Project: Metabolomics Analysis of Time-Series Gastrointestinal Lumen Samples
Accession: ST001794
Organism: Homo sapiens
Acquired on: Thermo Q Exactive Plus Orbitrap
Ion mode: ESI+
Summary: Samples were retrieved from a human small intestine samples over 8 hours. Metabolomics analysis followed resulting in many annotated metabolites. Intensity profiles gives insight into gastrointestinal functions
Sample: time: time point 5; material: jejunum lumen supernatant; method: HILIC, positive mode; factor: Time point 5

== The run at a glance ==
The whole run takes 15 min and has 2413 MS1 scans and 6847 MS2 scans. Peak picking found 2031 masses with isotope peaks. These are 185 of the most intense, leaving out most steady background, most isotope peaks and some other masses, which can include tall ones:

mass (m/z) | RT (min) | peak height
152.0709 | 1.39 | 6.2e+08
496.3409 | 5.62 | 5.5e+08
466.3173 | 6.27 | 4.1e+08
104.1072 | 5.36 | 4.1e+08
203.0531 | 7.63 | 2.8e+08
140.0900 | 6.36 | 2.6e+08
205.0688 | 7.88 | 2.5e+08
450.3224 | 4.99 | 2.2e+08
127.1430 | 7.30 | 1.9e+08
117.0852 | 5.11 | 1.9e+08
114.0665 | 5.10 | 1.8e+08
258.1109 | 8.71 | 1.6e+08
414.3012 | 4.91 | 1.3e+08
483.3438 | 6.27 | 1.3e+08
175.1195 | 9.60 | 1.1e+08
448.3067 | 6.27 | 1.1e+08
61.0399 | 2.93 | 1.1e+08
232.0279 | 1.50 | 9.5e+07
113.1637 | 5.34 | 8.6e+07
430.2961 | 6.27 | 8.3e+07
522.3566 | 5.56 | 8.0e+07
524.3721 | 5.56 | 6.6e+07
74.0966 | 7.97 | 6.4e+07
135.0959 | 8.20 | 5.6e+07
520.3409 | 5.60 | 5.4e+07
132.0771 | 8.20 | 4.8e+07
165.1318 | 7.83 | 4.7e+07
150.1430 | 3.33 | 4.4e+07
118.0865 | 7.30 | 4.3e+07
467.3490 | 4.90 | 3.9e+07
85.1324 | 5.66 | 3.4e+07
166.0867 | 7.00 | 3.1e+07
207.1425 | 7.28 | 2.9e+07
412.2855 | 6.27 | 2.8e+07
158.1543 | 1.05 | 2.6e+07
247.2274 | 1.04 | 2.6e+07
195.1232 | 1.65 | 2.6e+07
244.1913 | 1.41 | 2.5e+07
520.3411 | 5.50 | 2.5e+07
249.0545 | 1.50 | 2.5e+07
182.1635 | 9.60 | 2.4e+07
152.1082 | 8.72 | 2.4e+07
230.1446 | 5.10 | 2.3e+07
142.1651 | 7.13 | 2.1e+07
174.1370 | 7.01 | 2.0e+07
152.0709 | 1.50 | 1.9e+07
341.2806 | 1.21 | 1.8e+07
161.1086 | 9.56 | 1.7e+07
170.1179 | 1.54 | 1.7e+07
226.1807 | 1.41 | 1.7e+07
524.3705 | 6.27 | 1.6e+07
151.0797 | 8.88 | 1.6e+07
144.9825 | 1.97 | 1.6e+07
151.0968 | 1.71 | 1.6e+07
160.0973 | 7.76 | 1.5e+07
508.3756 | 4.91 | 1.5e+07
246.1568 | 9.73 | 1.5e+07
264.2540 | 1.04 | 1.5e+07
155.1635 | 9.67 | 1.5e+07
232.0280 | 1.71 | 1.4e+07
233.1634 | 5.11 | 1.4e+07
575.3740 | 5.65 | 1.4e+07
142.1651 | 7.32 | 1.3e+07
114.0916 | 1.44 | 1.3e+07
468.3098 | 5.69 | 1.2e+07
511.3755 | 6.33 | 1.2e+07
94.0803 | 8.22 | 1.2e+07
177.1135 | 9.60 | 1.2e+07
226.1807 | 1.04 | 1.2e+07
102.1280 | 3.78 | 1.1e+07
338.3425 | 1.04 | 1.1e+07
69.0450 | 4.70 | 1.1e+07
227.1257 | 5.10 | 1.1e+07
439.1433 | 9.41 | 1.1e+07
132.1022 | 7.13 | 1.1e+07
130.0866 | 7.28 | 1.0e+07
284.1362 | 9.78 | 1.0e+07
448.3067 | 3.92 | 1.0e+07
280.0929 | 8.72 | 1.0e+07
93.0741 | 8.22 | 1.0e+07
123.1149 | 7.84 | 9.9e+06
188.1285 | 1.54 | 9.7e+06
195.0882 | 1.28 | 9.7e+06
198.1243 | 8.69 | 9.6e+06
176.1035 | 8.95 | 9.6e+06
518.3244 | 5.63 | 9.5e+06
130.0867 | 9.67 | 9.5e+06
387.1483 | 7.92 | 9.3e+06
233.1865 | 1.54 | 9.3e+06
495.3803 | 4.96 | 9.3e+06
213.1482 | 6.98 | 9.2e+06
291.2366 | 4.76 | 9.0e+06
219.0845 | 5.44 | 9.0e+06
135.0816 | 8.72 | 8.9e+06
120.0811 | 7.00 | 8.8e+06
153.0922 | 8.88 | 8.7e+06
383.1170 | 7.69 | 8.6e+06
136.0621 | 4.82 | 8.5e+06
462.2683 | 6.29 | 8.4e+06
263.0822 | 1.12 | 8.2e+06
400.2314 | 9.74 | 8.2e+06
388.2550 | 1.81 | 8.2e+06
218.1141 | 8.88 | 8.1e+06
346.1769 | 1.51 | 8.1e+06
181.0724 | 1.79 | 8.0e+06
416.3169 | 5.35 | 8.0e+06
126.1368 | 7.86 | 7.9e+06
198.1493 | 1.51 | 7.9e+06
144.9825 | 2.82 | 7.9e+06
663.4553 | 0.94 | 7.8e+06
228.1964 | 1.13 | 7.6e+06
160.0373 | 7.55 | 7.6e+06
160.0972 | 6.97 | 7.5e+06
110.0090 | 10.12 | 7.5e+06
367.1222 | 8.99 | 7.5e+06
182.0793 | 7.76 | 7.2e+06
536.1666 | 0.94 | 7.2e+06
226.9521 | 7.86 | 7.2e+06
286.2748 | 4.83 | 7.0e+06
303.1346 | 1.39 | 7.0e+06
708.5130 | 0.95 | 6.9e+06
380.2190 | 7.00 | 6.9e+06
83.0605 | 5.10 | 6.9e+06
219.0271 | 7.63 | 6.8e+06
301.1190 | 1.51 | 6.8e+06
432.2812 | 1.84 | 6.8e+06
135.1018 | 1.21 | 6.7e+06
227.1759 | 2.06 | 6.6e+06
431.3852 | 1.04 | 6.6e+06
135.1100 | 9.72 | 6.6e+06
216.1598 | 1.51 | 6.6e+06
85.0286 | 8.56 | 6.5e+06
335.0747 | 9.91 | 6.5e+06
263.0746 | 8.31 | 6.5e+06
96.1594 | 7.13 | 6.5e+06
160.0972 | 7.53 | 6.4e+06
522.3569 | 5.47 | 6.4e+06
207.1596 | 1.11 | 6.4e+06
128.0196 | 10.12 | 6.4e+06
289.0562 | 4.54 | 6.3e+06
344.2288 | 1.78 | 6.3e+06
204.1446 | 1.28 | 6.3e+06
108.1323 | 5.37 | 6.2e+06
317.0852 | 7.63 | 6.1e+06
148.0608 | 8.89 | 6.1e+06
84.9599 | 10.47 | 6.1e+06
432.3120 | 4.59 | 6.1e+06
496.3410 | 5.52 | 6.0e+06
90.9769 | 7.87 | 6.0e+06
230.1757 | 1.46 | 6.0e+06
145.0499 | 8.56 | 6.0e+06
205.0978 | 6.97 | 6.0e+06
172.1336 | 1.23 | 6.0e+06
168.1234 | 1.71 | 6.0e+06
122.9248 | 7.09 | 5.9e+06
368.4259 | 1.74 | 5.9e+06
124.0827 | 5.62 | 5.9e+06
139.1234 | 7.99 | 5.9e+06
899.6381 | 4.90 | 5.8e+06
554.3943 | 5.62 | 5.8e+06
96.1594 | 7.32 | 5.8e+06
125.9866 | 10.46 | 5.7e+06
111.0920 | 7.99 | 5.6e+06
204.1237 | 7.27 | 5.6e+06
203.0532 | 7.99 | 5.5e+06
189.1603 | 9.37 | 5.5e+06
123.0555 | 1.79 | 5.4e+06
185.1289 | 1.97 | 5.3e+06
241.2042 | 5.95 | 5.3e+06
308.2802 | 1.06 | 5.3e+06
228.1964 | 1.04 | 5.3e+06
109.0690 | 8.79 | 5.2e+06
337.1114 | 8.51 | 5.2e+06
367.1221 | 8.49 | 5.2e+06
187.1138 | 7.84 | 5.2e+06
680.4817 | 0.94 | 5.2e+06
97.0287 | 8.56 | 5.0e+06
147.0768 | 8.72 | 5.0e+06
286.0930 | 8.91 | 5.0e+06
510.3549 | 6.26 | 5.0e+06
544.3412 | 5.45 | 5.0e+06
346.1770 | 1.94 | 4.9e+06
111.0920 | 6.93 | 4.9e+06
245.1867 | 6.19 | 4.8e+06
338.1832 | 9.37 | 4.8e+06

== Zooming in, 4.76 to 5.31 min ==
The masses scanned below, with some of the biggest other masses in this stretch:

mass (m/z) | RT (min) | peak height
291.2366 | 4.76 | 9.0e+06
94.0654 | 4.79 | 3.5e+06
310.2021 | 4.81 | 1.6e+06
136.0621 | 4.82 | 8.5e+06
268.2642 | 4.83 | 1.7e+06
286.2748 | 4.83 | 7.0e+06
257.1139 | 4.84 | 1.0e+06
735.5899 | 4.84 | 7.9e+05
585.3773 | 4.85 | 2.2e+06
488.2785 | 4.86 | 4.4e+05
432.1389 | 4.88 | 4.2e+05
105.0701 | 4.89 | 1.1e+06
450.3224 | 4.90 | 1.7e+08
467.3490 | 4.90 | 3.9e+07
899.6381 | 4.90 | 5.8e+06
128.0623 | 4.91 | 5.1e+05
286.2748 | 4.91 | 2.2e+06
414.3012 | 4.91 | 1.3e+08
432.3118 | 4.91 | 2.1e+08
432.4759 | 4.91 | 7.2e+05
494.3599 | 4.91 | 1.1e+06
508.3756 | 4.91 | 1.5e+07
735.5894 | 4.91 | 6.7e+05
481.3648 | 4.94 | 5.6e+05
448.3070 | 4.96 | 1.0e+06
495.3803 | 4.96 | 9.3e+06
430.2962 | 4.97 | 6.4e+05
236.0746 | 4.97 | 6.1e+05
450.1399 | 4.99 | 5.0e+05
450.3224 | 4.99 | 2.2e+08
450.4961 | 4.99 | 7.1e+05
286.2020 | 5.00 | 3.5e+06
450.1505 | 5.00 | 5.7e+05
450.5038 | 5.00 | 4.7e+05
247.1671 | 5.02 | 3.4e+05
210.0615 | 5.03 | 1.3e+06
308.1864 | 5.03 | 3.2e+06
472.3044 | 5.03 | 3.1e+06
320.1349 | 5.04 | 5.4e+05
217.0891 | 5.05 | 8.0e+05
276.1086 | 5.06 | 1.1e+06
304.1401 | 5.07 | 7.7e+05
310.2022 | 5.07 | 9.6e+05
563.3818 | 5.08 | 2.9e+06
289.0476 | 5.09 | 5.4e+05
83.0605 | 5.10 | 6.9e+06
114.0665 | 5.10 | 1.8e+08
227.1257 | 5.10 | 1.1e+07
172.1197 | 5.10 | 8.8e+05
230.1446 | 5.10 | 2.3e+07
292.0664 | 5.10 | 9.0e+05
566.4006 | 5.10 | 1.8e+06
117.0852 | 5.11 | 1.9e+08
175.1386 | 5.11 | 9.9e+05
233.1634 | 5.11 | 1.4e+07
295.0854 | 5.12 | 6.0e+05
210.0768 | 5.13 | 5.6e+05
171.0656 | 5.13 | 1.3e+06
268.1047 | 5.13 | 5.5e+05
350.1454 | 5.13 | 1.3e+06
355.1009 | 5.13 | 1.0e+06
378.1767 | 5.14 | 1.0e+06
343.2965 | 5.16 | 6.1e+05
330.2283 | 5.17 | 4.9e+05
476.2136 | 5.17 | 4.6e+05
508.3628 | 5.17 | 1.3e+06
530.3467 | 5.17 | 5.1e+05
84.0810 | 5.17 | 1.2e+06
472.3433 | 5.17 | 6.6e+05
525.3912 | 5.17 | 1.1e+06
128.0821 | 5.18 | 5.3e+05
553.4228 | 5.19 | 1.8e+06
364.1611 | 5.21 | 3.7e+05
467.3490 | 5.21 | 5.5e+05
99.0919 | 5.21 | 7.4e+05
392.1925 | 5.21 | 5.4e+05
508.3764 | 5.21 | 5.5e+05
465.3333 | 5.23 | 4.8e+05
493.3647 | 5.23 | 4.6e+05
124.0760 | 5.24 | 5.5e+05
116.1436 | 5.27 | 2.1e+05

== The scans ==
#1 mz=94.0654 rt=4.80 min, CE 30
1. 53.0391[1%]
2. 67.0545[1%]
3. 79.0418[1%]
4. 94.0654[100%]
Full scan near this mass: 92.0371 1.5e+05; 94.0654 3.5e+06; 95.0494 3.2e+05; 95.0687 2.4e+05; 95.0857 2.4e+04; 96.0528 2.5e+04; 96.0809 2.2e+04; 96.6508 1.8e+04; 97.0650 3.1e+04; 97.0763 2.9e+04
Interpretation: Ion formula C6H8N+; adduct and structure open. Likely class: Pyridines and derivatives.
Peak assignments: 94.0654 C6H8N+ precursor; 79.0418 C5H5N+•; 67.0545 C5H7+ (loss of HCN); 53.0391 C4H5+ (loss of C2H3N)

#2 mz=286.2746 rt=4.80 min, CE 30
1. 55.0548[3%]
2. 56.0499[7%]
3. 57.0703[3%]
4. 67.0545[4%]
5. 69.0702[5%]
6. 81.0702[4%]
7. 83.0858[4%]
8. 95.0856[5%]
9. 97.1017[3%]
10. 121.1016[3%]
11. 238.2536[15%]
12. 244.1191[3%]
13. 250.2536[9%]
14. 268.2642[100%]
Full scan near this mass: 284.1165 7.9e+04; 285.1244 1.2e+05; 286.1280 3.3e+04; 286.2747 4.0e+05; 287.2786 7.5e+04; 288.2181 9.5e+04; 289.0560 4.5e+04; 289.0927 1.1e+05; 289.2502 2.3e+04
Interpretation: Ion formula C17H36NO2+; adduct and structure open. Likely class: Organooxygen compounds.
Peak assignments: 268.2642 C17H34NO+ (loss of H2O); 250.2536 C17H32N+ (loss of 2 H2O); 238.2536 C16H32N+ (loss of CH4O2); 95.0856 C7H11+; 69.0702 C5H9+; 56.0499 C3H6N+

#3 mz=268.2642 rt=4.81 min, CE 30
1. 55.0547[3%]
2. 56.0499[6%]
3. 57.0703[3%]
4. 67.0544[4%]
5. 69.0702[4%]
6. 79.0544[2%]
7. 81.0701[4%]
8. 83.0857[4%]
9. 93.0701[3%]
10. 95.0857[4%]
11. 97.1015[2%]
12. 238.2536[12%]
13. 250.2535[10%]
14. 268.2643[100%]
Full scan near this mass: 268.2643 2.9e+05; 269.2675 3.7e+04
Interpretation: Elutes with scan 2, which has this ion among its fragments, so it may be a piece formed before the scan. Without that clue: Ion formula C17H34NO+; adduct and structure open.
Peak assignments: 268.2643 C17H34NO+ precursor; 250.2535 C17H32N+ (loss of H2O); 238.2536 C16H32N+ (loss of CH2O); 97.1015 C7H13+; 95.0857 C7H11+; 93.0701 C7H9+; 83.0857 C6H11+; 81.0701 C6H9+; 79.0544 C6H7+; 69.0702 C5H9+; 67.0544 C5H7+; 57.0703 C4H9+; 56.0499 C3H6N+; 55.0547 C4H7+

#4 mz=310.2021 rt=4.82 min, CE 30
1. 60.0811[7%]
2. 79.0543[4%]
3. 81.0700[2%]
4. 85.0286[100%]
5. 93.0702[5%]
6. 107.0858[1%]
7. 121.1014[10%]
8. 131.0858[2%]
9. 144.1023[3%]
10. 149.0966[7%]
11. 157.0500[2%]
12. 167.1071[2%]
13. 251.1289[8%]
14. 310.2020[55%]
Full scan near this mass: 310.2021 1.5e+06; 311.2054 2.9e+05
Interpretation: Lipid: CAR 10:3 (C17H27NO4, [M+H]+). Double-bond position and branching are not determined.
Peak assignments: 310.2020 C17H28NO4+ precursor; 251.1289 C14H19O4+ (loss of C3H9N); 149.0966 C10H13O+; 121.1014 C9H13+; 93.0702 C7H9+; 85.0286 C4H5O2+; 79.0543 C6H7+; 60.0811 C3H10N+

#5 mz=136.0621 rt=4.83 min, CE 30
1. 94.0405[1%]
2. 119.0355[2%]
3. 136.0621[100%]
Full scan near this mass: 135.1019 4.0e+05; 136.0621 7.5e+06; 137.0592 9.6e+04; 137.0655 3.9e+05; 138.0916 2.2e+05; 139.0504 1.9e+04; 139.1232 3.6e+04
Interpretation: Ion formula C5H6N5+; adduct and structure open.
Peak assignments: 136.0621 C5H6N5+ precursor; 119.0355 C5H3N4+ (loss of NH3); 94.0405 C4H4N3+ (loss of CH2N2)

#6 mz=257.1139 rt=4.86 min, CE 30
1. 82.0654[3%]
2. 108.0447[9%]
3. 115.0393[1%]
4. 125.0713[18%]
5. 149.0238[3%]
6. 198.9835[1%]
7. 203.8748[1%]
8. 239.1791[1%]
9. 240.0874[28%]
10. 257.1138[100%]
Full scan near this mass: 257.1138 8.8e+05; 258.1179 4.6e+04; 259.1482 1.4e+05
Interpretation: Ion C11H17N2O5+, likely [M+H]+ of C11H16N2O5; structure open.
Possible structures for C11H16N2O5 [M+H]+ (probability): 1-(beta-Ribofuranosyl)-1,4-dihydronicotinamide, NC(=O)C1=CN(C2OC(CO)C(O)C2O)C=CC1 (0.48); NC(=O)C1=CN(C2(O)COC(CO)C2O)C=CC1 (0.03); other (0.49)
Peak assignments: 257.1138 C11H17N2O5+ precursor; 240.0874 C11H14NO5+ (loss of NH3); 149.0238 C8H5O3+; 125.0713 C6H9N2O+; 108.0447 C6H6NO+; 82.0654 C5H8N+

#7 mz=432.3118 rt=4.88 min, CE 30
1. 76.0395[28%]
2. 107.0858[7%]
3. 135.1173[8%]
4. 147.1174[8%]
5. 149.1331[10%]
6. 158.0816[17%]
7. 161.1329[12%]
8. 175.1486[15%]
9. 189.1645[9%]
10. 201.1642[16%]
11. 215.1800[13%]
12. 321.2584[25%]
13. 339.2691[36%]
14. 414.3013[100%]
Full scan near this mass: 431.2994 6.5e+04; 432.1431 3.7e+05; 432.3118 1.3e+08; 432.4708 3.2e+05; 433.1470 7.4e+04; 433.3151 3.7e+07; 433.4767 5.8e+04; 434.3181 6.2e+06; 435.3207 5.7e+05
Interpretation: Ion formula C26H42NO4+; adduct and structure open. Likely class: Steroids and steroid derivatives. Possibly formed in the source.
Peak assignments: 414.3013 C26H40NO3+ (loss of H2O); 339.2691 C24H35O+ (loss of C2H7NO3); 321.2584 C24H33+; 215.1800 C16H23+; 201.1642 C15H21+; 189.1645 C14H21+; 175.1486 C13H19+; 161.1329 C12H17+; 158.0816 C7H12NO3+; 149.1331 C11H17+; 147.1174 C11H15+; 135.1173 C10H15+; 107.0858 C8H11+; 76.0395 C2H6NO2+

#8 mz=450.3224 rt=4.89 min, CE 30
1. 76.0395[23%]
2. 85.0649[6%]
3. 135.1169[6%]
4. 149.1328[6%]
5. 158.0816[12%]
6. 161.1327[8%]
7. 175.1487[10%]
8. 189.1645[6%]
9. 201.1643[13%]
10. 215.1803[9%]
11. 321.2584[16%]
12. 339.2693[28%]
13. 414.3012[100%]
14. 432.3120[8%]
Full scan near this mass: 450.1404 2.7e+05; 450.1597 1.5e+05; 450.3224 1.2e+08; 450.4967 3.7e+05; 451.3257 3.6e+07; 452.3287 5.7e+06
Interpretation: Glycoursodeoxycholic acid, C26H43NO5, [M+H]+, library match (level 2). SMILES CC(CCC(=O)NCC(=O)O)C1CCC2C3C(O)CC4CC(O)CCC4(C)C3CCC12C The spectrum does not separate it from glycodeoxycholic acid (CC(CCC(=O)NCC(=O)O)C1CCC2C3CCC4CC(O)CCC4(C)C3CC(O)C12C). Class: Lipids and lipid-like molecules > Steroids and steroid derivatives.
Peak assignments: 432.3120 C26H42NO4+ (loss of H2O); 414.3012 C26H40NO3+ (loss of 2 H2O); 339.2693 C24H35O+; 321.2584 C24H33+; 215.1803 C16H23+; 201.1643 C15H21+; 189.1645 C14H21+; 175.1487 C13H19+; 161.1327 C12H17+; 158.0816 C7H12NO3+; 149.1328 C11H17+; 135.1169 C10H15+; 85.0649 C5H9O+; 76.0395 C2H6NO2+

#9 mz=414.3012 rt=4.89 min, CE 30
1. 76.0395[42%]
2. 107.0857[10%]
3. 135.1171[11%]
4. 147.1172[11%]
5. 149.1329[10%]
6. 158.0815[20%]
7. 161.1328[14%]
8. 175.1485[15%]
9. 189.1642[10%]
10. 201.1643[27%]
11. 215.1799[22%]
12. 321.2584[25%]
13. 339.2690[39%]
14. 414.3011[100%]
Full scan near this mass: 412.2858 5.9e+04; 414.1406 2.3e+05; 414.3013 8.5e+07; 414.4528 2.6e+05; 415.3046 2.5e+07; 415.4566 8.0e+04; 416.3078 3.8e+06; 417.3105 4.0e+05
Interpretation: Comes out with scan 8, and together they fit one molecule, C26H43NO5, as [M+H]+ there and [M+H-2H2O]+ here. So this ion is probably C26H40NO3+.
Peak assignments: 414.3011 C26H40NO3+ precursor; 339.2690 C24H35O+ (loss of C2H5NO2); 321.2584 C24H33+ (loss of C2H7NO3); 215.1799 C16H23+; 201.1643 C15H21+; 189.1642 C14H21+; 175.1485 C13H19+; 161.1328 C12H17+; 158.0815 C7H12NO3+; 149.1329 C11H17+; 147.1172 C11H15+; 135.1171 C10H15+; 107.0857 C8H11+; 76.0395 C2H6NO2+

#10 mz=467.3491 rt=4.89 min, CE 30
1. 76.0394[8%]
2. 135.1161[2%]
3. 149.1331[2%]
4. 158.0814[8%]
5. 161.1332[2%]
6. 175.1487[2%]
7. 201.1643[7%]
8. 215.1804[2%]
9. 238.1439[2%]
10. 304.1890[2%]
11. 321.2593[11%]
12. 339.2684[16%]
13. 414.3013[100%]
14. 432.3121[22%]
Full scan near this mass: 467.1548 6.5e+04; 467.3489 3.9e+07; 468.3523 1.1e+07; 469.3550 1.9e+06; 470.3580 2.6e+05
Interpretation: Elutes with scan 8, and the two masses fit one molecule, C26H43NO5, as [M+H]+ there and [M+NH4]+ here. Level 3: C26H43NO5 | [M+NH4]+ | Glycoursodeoxycholic acid or isomer | CC(CCC(=O)NCC(=O)O)C1CCC2C3C(O)CC4CC(O)CCC4(C)C3CCC12C. Belongs to Lipids and lipid-like molecules > Steroids and steroid derivatives.
Peak assignments: 432.3121 C26H42NO4+ (loss of H2O + NH3); 414.3013 C26H40NO3+ (loss of 2 H2O + NH3); 339.2684 C24H35O+; 321.2593 C24H33+; 215.1804 C16H23+; 201.1643 C15H21+; 175.1487 C13H19+; 161.1332 C12H17+; 158.0814 C7H12NO3+; 149.1331 C11H17+; 76.0394 C2H6NO2+

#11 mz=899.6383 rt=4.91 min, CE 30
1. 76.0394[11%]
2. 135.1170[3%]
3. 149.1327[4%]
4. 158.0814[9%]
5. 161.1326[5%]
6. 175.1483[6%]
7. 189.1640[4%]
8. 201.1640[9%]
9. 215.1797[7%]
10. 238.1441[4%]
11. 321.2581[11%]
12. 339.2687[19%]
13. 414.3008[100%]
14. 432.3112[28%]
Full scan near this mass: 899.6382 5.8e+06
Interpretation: Appears at about the same time as scan 8, and the two masses fit one molecule, C26H43NO5, as [M+H]+ there and [2M+H]+ here. So this ion is probably C52H87N2O10+.
Peak assignments: 432.3112 C26H42NO4+; 414.3008 C26H40NO3+; 339.2687 C24H35O+; 321.2581 C24H33+; 215.1797 C16H23+; 201.1640 C15H21+; 189.1640 C14H21+; 175.1483 C13H19+; 161.1326 C12H17+; 158.0814 C7H12NO3+; 76.0394 C2H6NO2+

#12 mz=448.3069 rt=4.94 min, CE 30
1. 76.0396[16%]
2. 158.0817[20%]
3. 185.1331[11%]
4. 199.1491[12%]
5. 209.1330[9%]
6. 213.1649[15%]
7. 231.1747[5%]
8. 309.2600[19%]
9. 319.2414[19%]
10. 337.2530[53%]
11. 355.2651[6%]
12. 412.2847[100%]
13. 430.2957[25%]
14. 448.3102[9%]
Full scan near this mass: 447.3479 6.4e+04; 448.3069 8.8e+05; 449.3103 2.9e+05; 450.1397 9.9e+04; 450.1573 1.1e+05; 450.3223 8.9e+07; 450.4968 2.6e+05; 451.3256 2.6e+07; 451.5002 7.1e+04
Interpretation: [M+H-H2O]+, C26H43NO6, CC(CCC(=O)NCC(=O)O)C1CCC2C3C(O)CC4CC(O)CCC4(C)C3CC(O)C12C, glycocholic acid [level 2]. (Lipids and lipid-like molecules > Steroids and steroid derivatives).
Peak assignments: 448.3102 C26H42NO5+ precursor; 430.2957 C26H40NO4+ (loss of H2O); 412.2847 C26H38NO3+ (loss of 2 H2O); 355.2651 C24H35O2+ (loss of C2H7NO3); 337.2530 C24H33O+; 213.1649 C16H21+; 209.1330 C16H17+; 199.1491 C15H19+; 185.1331 C14H17+; 158.0817 C7H12NO3+; 76.0396 C2H6NO2+

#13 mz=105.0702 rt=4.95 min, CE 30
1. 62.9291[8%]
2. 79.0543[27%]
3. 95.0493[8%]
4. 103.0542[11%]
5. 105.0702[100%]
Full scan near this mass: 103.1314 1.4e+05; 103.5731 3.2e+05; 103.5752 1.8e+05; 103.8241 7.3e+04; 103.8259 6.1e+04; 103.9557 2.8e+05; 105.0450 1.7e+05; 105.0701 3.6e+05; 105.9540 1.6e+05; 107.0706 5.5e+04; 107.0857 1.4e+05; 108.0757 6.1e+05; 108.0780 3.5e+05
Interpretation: Ion formula C8H9+; adduct and structure open.

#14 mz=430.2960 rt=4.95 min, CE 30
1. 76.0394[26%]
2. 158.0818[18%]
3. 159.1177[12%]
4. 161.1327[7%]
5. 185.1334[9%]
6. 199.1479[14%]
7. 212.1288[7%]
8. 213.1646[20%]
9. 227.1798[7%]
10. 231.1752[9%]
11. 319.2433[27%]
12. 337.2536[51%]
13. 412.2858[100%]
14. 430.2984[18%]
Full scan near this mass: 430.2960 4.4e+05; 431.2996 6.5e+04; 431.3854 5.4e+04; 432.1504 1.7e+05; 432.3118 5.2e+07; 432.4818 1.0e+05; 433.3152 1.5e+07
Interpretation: Elutes with scan 12, and the two masses fit one molecule, C26H43NO6, as [M+H-H2O]+ there and [M+H-2H2O]+ here. The ion is then C26H40NO4+.
Peak assignments: 430.2984 C26H40NO4+ precursor; 412.2858 C26H38NO3+ (loss of H2O); 337.2536 C24H33O+ (loss of C2H7NO3); 319.2433 C24H31+; 231.1752 C16H23O+; 227.1798 C17H23+; 213.1646 C16H21+; 212.1288 C11H18NO3+; 199.1479 C15H19+; 185.1334 C14H17+; 161.1327 C12H17+; 159.1177 C12H15+; 158.0818 C7H12NO3+; 76.0394 C2H6NO2+

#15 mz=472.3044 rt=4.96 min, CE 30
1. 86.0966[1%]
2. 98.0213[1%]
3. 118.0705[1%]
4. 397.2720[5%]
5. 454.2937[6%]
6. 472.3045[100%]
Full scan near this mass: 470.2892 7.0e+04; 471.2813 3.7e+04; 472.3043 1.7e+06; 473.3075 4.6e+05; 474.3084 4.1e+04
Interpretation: Tentatively glycodeoxycholic acid, CC(CCC(=O)NCC(=O)O)C1CCC2C3CCC4CC(O)CCC4(C)C3CC(O)C12C (C26H43NO5, [M+Na]+). Likely class: Steroids and steroid derivatives.
Possible structures for C26H43NO5 [M+Na]+ (probability): glycodeoxycholic acid, CC(CCC(=O)NCC(=O)O)C1CCC2C3CCC4CC(O)CCC4(C)C3CC(O)C12C (0.53); CC(CCC(=O)NCC(=O)O)C1CCC2C3C(O)CC4CCCCC4(C)C3CC(O)C12C (in silico) (0.06); Glycohyodeoxycholic acid, CC(CCC(=O)NCC(=O)O)C1CCC2C3CC(O)C4CC(O)CCC4(C)C3CCC12C (0.04); other (0.37)
Peak assignments: 472.3045 C26H43NNaO5+ precursor; 454.2937 C26H41NNaO4+ (loss of H2O); 397.2720 C24H38NaO3+ (loss of C2H5NO2); 98.0213 C2H5NNaO2+; 86.0966 C5H12N+

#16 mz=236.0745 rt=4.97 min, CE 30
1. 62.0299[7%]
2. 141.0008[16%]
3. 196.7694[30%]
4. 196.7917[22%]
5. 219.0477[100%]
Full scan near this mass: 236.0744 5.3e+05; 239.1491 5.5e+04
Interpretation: Best ion formula, uncertain: C12H14NO2S+.
Peak assignments: 219.0477 C12H11O2S+ (loss of NH3); 141.0008 C6H5O2S+ (loss of C6H9N)

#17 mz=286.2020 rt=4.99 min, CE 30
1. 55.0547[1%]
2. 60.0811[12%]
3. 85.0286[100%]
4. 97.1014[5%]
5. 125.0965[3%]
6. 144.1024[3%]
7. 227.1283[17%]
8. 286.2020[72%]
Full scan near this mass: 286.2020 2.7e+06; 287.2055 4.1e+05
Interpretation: Ion formula C15H28NO4+; adduct and structure open. Likely class: Fatty Acyls.
Peak assignments: 286.2020 C15H28NO4+ precursor; 227.1283 C12H19O4+ (loss of C3H9N); 97.1014 C7H13+; 85.0286 C4H5O2+; 60.0811 C3H10N+

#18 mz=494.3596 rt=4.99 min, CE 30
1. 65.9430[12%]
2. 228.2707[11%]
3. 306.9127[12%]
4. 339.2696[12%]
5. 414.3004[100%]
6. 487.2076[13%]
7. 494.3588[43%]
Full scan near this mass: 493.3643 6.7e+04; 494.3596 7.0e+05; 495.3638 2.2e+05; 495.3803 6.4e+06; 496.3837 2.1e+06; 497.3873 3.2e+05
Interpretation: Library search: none. Tentative formulas, best first: C27H48N3O5+, score 0.15.

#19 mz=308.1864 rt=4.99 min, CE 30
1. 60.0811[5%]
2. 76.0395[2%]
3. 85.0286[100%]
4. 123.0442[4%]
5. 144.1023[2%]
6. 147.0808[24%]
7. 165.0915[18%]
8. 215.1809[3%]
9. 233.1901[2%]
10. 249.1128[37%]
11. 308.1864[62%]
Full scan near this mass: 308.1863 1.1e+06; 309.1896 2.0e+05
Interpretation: Ion formula C17H26NO4+; adduct and structure open.
Peak assignments: 308.1864 C17H26NO4+ precursor; 249.1128 C14H17O4+ (loss of C3H9N); 165.0915 C10H13O2+; 147.0808 C10H11O+; 85.0286 C4H5O2+; 60.0811 C3H10N+

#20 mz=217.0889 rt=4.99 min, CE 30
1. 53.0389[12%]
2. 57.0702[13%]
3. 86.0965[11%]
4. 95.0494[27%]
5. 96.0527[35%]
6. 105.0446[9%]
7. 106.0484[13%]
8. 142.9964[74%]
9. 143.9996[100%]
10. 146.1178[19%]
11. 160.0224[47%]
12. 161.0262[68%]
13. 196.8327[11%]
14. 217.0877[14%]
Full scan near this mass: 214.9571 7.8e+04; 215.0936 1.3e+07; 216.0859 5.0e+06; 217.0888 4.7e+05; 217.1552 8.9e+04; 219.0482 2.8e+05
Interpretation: Probably not a sample metabolite as such: magnesium adduct ion, MgC4H16N3O4Na+.

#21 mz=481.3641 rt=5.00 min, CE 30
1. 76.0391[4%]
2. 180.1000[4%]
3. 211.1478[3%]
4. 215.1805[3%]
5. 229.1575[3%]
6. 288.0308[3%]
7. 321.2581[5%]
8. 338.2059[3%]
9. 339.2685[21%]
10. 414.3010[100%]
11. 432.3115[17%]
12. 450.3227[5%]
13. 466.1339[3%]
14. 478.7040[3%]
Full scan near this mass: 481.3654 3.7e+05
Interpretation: Ion C27H49N2O5+, likely [M+NH4]+ of C27H45NO5; structure open. Likely class: Steroids and steroid derivatives.
Peak assignments: 450.3227 C26H44NO5+ (loss of CH5N); 432.3115 C26H42NO4+; 414.3010 C26H40NO3+; 339.2685 C24H35O+; 321.2581 C24H33+

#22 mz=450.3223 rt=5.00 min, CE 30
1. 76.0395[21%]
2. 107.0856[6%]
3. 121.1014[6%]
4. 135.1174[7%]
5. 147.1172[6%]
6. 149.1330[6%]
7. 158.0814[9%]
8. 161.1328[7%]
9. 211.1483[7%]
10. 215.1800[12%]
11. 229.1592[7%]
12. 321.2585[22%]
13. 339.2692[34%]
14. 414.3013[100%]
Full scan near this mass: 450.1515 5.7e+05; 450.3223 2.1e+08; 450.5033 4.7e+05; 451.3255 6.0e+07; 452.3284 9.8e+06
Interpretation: Elutes with scan 15, and together they fit one molecule, C26H43NO5, as [M+Na]+ there and [M+H]+ here. Without that clue: [M+H]+ of C26H43NO5: Glycoursodeoxycholic acid, CC(CCC(=O)NCC(=O)O)C1CCC2C3C(O)CC4CC(O)CCC4(C)C3CCC12C, or an isomer much like it. Likely class: Steroids and steroid derivatives.
Peak assignments: 414.3013 C26H40NO3+ (loss of 2 H2O); 339.2692 C24H35O+; 321.2585 C24H33+; 229.1592 C16H21O+; 215.1800 C16H23+; 211.1483 C16H19+; 161.1328 C12H17+; 158.0814 C7H12NO3+; 149.1330 C11H17+; 147.1172 C11H15+; 135.1174 C10H15+; 121.1014 C9H13+; 107.0856 C8H11+; 76.0395 C2H6NO2+

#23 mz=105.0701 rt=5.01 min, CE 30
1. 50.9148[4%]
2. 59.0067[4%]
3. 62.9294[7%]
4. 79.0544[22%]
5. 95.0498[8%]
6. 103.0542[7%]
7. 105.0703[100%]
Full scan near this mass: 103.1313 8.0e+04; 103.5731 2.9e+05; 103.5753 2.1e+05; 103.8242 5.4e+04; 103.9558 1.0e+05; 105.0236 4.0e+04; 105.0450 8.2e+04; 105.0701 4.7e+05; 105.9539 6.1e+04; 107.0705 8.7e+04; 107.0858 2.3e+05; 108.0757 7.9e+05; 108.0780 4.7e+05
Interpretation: Ion formula C8H9+; adduct and structure open. This scan alone may not settle the call.

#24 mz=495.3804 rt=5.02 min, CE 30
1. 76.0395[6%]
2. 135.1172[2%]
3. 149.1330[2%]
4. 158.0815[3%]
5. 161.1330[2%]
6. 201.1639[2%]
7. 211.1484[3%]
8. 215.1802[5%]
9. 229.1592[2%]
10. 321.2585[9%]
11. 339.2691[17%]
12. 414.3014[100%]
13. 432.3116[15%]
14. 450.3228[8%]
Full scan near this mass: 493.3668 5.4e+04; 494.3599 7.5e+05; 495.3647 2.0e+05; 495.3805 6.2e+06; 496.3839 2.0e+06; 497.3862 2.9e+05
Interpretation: Ion C28H51N2O5+, likely [M+NH4]+ of C28H47NO5; structure open. Likely class: Steroids and steroid derivatives.
Possible structures for C28H47NO5 [M+NH4]+ (probability): CCOC(=O)CNC(=O)CCC(C)C1CCC2C3CCC4CC(O)CCC4(C)C3CC(O)C12C (0.06); CCOC(=O)CNC(=O)CCC(C)C1CCC2C3C(O)CC4CC(O)CCC4(C)C3CCC12C (0.06); CCOC1CCC2(C)C(C1)CC(O)C1C2CCC2(C)C(C(C)CCC(=O)NCC(=O)O)CCC12 (in silico) (0.03); other (0.85)
Peak assignments: 450.3228 C26H44NO5+ (loss of C2H7N); 432.3116 C26H42NO4+; 414.3014 C26H40NO3+; 215.1802 C16H23+; 76.0395 C2H6NO2+

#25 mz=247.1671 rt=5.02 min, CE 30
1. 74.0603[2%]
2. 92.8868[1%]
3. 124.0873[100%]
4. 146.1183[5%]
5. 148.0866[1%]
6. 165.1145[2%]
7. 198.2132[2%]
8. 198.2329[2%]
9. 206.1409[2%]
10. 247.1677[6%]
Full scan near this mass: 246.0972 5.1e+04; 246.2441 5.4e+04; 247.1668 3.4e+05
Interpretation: Best ion formula, uncertain: C12H19N6+.
Peak assignments: 247.1677 C12H19N6+ precursor; 124.0873 C6H10N3+

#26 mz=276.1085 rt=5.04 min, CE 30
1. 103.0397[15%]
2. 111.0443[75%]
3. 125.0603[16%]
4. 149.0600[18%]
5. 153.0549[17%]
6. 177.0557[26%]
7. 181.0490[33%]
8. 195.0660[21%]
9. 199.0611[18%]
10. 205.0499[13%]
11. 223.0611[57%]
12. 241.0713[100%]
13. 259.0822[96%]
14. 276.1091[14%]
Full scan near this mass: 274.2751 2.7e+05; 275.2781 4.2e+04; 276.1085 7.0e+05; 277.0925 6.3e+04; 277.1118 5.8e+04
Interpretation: Ion formula C11H18NO7+; adduct and structure open.
Peak assignments: 276.1091 C11H18NO7+ precursor; 259.0822 C11H15O7+ (loss of NH3); 241.0713 C11H13O6+ (loss of H2O + NH3); 223.0611 C11H11O5+ (loss of 2 H2O + NH3); 205.0499 C11H9O4+; 199.0611 C9H11O5+ (loss of C2H7NO2); 195.0660 C10H11O4+; 181.0490 C9H9O4+; 177.0557 C10H9O3+; 153.0549 C8H9O3+; 149.0600 C9H9O2+; 125.0603 C7H9O2+; 111.0443 C6H7O2+; 103.0397 C4H7O3+

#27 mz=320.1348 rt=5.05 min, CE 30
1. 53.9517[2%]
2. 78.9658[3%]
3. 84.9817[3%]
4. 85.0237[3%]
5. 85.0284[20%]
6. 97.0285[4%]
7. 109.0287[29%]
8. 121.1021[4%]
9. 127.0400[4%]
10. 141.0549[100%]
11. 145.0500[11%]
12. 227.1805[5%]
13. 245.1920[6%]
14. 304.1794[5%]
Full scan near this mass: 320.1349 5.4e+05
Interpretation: Ion C13H22NO8+, likely [M+NH4]+ of C13H18O8; structure open. Likely class: Organooxygen compounds.
Possible structures for C13H18O8 [M+NH4]+ (probability): Methoxybenzenediol + O-Hex, COc1cc(O)ccc1OC1OC(CO)C(O)C(O)C1O (0.26); COc1cc(O)cc(OC2OC(CO)C(O)C(O)C2O)c1 (0.13); Tachioside, COc1cc(OC2OC(CO)C(O)C(O)C2O)ccc1O (0.12); COc1ccc(O)c(OC2OC(CO)C(O)C(O)C2O)c1 (0.07); COc1c(O)cccc1OC1OC(CO)C(O)C(O)C1O (0.06); other (0.36)
Peak assignments: 145.0500 C6H9O4+; 141.0549 C7H9O3+; 109.0287 C6H5O2+; 97.0285 C5H5O2+; 85.0284 C4H5O2+

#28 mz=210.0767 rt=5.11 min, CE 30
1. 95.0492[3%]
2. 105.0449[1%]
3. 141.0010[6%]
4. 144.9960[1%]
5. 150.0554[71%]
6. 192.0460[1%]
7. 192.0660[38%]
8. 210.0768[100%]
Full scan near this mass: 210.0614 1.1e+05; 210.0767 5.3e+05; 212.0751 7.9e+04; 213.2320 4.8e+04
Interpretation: Best ion formula, uncertain: C10H12NO4+.
Peak assignments: 210.0768 C10H12NO4+ precursor; 192.0660 C10H10NO3+ (loss of H2O); 150.0554 C8H8NO2+ (loss of C2H4O2); 95.0492 C6H7O+

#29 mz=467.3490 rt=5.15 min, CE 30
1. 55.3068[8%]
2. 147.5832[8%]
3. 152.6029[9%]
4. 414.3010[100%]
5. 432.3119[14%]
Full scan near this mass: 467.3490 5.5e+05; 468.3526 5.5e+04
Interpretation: [M+NH4]+ of C26H43NO5; probably glycodeoxycholic acid, CC(CCC(=O)NCC(=O)O)C1CCC2C3CCC4CC(O)CCC4(C)C3CC(O)C12C or a near isomer. Likely class: Steroids and steroid derivatives.
Possible structures for C26H43NO5 [M+NH4]+ (probability): glycodeoxycholic acid, CC(CCC(=O)NCC(=O)O)C1CCC2C3CCC4CC(O)CCC4(C)C3CC(O)C12C (0.32); Glycohyodeoxycholic acid, CC(CCC(=O)NCC(=O)O)C1CCC2C3CC(O)C4CC(O)CCC4(C)C3CCC12C (0.05); other (0.63)
Peak assignments: 432.3119 C26H42NO4+ (loss of H2O + NH3); 414.3010 C26H40NO3+ (loss of 2 H2O + NH3)

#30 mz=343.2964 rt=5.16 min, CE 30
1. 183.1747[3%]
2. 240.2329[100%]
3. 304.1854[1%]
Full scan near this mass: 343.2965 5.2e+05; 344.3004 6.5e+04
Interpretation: Ion formula C19H39N2O3+; adduct and structure open.
Peak assignments: 240.2329 C15H30NO+

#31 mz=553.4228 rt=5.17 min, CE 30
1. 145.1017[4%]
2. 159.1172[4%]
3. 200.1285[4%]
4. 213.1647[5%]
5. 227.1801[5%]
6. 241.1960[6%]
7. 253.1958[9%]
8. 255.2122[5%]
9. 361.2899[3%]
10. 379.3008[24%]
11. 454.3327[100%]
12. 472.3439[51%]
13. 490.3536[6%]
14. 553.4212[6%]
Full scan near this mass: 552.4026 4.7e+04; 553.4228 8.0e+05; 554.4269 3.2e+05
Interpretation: Ion C31H57N2O6+, likely [M+NH4]+ of C31H53NO6; structure open. Likely class: Steroids and steroid derivatives.
Peak assignments: 553.4212 C31H57N2O6+ precursor; 490.3536 C29H48NO5+; 472.3439 C29H46NO4+; 454.3327 C29H44NO3+; 255.2122 C19H27+; 253.1958 C19H25+; 241.1960 C18H25+; 227.1801 C17H23+; 213.1647 C16H21+; 159.1172 C12H15+

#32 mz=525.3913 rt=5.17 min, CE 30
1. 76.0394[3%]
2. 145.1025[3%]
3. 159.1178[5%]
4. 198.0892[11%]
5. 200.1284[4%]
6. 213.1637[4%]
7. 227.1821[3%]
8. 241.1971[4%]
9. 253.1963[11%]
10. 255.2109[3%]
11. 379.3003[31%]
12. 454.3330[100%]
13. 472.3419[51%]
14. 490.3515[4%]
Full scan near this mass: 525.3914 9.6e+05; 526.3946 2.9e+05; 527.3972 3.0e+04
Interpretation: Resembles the [M+NH4]+ spectrum of trihydroxycholestanoic acid (CC(CCCC(C)C1CCC2C3C(O)CC4CC(O)CCC4(C)C3CC(O)C12C)C(=O)O, m/z 468.3684); the precursor differs by +C2H3NO. That gives C29H49NO6 ([M+NH4]+). Treat the relationship as a lead only.
Peak assignments: 472.3419 C29H46NO4+ (loss of 2 H2O + NH3); 454.3330 C29H44NO3+; 379.3003 C27H39O+; 255.2109 C19H27+; 253.1963 C19H25+; 213.1637 C16H21+; 159.1178 C12H15+

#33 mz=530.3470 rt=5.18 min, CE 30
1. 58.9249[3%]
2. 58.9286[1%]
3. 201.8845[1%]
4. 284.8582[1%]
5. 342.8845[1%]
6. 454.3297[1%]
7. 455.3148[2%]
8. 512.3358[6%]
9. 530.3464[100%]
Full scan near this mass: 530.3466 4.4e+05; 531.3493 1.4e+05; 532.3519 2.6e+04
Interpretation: Appears at about the same time as scan 32, and the two masses fit one molecule, C29H49NO6, as [M+NH4]+ there and [M+Na]+ here. So this ion is probably C29H49NNaO6+.
Peak assignments: 530.3464 C29H49NNaO6+ precursor; 512.3358 C29H47NNaO5+ (loss of H2O); 455.3148 C27H44NaO4+ (loss of C2H5NO2); 454.3297 C27H45NNaO3+ (loss of C2H4O3)

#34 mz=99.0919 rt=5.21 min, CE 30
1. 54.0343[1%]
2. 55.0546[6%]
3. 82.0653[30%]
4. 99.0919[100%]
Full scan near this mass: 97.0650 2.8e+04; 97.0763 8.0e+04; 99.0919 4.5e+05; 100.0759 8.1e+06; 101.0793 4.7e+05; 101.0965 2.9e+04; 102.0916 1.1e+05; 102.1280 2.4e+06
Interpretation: Ion formula C5H11N2+; adduct and structure open. Likely class: Organonitrogen compounds.
Possible structures for C5H10N2 [M+H]+ (probability): 5-aminopentanenitrile, N#CCCCCN (0.44); other (0.56)
Peak assignments: 99.0919 C5H11N2+ precursor; 82.0653 C5H8N+ (loss of NH3); 55.0546 C4H7+ (loss of CH4N2)

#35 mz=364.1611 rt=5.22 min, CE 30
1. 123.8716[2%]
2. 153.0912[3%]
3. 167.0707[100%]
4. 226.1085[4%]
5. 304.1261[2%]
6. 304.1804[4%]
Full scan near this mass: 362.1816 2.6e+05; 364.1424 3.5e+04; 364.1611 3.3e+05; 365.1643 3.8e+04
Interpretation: Ion formula C15H26NO9+; adduct and structure open.
Peak assignments: 226.1085 C11H16NO4+; 167.0707 C9H11O3+

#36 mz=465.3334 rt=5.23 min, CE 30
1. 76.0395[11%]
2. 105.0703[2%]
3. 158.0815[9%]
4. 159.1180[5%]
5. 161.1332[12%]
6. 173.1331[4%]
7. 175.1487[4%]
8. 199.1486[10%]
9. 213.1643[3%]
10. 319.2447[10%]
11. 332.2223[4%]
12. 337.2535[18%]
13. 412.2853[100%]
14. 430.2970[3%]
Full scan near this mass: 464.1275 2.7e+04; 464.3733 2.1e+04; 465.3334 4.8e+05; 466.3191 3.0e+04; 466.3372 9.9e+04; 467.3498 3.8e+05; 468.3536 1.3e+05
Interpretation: Ion formula C26H45N2O5+; adduct and structure open. Likely class: Steroids and steroid derivatives.
Possible structures for C26H41NO5 [M+NH4]+ (probability): CC(CCC(=O)NCC(=O)O)C1CCC2C3C(O)C=C4CC(O)CCC4(C)C3CCC12C (0.37); other (0.63)
Peak assignments: 412.2853 C26H38NO3+ (loss of 2 H2O + NH3); 337.2535 C24H33O+; 332.2223 C20H30NO3+; 199.1486 C15H19+; 175.1487 C13H19+; 161.1332 C12H17+; 159.1180 C12H15+; 158.0815 C7H12NO3+; 76.0395 C2H6NO2+

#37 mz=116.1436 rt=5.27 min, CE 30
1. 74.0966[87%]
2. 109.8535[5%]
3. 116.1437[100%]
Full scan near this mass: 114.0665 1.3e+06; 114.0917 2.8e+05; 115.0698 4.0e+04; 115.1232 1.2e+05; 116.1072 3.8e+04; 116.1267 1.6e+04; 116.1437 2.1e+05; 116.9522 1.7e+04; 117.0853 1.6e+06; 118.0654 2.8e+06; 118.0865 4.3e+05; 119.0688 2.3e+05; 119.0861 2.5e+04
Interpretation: Ion C7H18N+, likely [M+H]+ of C7H17N; structure open. Likely class: Organonitrogen compounds. This scan alone may not settle the call.
Possible structures for C7H17N [M+H]+ (probability): CCCN(CC)CC (0.24); Heptylamine, CCCCCCCN (0.08); N-methyl-N-propan-2-ylpropan-2-amine, CC(C)N(C)C(C)C (0.04); other (0.64)
Peak assignments: 116.1437 C7H18N+ precursor; 74.0966 C4H12N+ (loss of C3H6)

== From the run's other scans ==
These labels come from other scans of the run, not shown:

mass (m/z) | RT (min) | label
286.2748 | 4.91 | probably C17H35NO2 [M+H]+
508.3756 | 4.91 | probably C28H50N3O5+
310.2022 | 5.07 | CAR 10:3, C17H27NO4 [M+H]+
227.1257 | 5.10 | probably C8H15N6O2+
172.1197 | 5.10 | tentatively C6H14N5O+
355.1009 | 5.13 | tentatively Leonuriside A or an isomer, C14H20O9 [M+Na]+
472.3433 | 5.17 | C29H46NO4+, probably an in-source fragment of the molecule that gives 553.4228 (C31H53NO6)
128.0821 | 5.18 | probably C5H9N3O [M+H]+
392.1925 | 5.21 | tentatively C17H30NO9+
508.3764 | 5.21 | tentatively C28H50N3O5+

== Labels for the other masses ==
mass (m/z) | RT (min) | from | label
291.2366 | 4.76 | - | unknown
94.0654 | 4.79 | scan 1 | C6H8N+
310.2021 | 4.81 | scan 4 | CAR 10:3, C17H27NO4 [M+H]+
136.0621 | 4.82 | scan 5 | C5H6N5+
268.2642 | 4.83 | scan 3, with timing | C17H34NO+, probably an in-source fragment of the molecule that gives 286.2748 (C17H36NO2+)
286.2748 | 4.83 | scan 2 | C17H36NO2+
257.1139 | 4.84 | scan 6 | probably C11H16N2O5 [M+H]+
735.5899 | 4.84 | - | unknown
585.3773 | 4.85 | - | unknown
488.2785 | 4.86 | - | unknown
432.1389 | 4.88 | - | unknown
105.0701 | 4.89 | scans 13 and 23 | probably C8H9+
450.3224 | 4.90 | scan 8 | putatively Glycoursodeoxycholic acid or an isomer, C26H43NO5 [M+H]+
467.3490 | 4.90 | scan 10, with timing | probably [M+NH4]+ of the molecule that gives 450.3224 (putatively Glycoursodeoxycholic acid or an isomer)
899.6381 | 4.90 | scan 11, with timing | probably [2M+H]+ of the molecule that gives 450.3224 (putatively Glycoursodeoxycholic acid or an isomer)
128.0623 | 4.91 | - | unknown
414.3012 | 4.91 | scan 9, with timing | probably [M+H-2H2O]+ of the molecule that gives 450.3224 (putatively Glycoursodeoxycholic acid or an isomer)
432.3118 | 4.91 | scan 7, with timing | probably [M+H-H2O]+ of the molecule that gives 450.3224 (putatively Glycoursodeoxycholic acid or an isomer)
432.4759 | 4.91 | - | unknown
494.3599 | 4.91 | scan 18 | unknown
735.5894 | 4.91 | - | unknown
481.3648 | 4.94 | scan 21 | probably C27H45NO5 [M+NH4]+
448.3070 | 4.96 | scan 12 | putatively glycocholic acid, C26H43NO6 [M+H-H2O]+
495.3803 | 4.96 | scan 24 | probably C28H47NO5 [M+NH4]+
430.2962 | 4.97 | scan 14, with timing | probably [M+H-2H2O]+ of the molecule that gives 448.3070 (putatively glycocholic acid)
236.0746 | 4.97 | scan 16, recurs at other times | tentatively C12H14NO2S+ (perhaps background, or a peak's tail)
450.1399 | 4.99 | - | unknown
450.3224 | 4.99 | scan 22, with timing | Glycoursodeoxycholic acid or an isomer, C26H43NO5 [M+H]+, though it may just be [M+H]+ of the molecule that gives 472.3044 (tentatively glycodeoxycholic acid)
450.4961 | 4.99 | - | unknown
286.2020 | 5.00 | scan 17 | C15H28NO4+
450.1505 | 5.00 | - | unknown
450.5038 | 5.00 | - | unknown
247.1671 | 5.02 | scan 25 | tentatively C12H19N6+
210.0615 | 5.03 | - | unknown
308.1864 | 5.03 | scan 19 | C17H26NO4+
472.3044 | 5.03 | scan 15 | tentatively glycodeoxycholic acid, C26H43NO5 [M+Na]+
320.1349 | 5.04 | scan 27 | probably C13H18O8 [M+NH4]+
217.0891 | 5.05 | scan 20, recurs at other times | probably a magnesium adduct ion (perhaps background, or a peak's tail)
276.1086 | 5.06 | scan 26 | C11H18NO7+
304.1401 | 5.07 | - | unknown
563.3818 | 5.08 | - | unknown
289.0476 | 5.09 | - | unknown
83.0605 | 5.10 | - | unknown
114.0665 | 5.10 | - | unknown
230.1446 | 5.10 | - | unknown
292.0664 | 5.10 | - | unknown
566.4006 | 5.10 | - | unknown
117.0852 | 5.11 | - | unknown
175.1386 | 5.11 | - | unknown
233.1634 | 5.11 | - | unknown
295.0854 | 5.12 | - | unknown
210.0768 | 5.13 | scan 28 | tentatively C10H12NO4+
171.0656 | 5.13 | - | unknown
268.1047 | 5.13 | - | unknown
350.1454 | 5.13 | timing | probably [M+NH4]+ of the molecule that gives 355.1009 (tentatively Leonuriside A or an isomer)
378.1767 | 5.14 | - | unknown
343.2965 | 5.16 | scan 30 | C19H39N2O3+
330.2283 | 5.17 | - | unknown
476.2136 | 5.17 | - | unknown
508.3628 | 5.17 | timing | probably [M+H]+ of the molecule that gives 525.3912 (C29H49NO6)
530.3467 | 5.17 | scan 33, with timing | probably [M+Na]+ of the molecule that gives 525.3912 (C29H49NO6)
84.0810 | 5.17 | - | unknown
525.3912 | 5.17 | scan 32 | probably C29H49NO6 [M+NH4]+
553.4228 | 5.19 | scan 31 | probably C31H53NO6 [M+NH4]+
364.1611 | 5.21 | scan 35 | C15H26NO9+
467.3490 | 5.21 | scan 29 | likely glycodeoxycholic acid or an isomer, C26H43NO5 [M+NH4]+
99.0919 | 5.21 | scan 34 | C5H11N2+
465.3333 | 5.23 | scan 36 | C26H45N2O5+
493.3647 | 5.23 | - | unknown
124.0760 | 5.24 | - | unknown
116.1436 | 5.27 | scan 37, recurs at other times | probably C7H17N [M+H]+ (perhaps background, or a peak's tail)

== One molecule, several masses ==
- At 4.90 min, 5 masses probably come from one molecule, putatively Glycoursodeoxycholic acid or an isomer (C26H43NO5): 450.3224 [M+H]+, 467.3490 [M+NH4]+, 432.3118 [M+H-H2O]+, 414.3012 [M+H-2H2O]+ and 899.6381 [2M+H]+.
- At 4.96 min, 2 masses probably come from one molecule, putatively glycocholic acid (C26H43NO6): 448.3070 [M+H-H2O]+ and 430.2962 [M+H-2H2O]+.
- At 5.13 min, 2 masses probably come from one molecule, tentatively Leonuriside A or an isomer (C14H20O9): 355.1009 [M+Na]+ and 350.1454 [M+NH4]+.
- At 5.17 min, 3 masses probably come from one molecule, C29H49NO6: 525.3912 [M+NH4]+, 508.3628 [M+H]+ and 530.3467 [M+Na]+.
- At 5.19 min, 2 masses probably come from one molecule, C31H53NO6: 553.4228 [M+NH4]+ and 472.3433 fragment.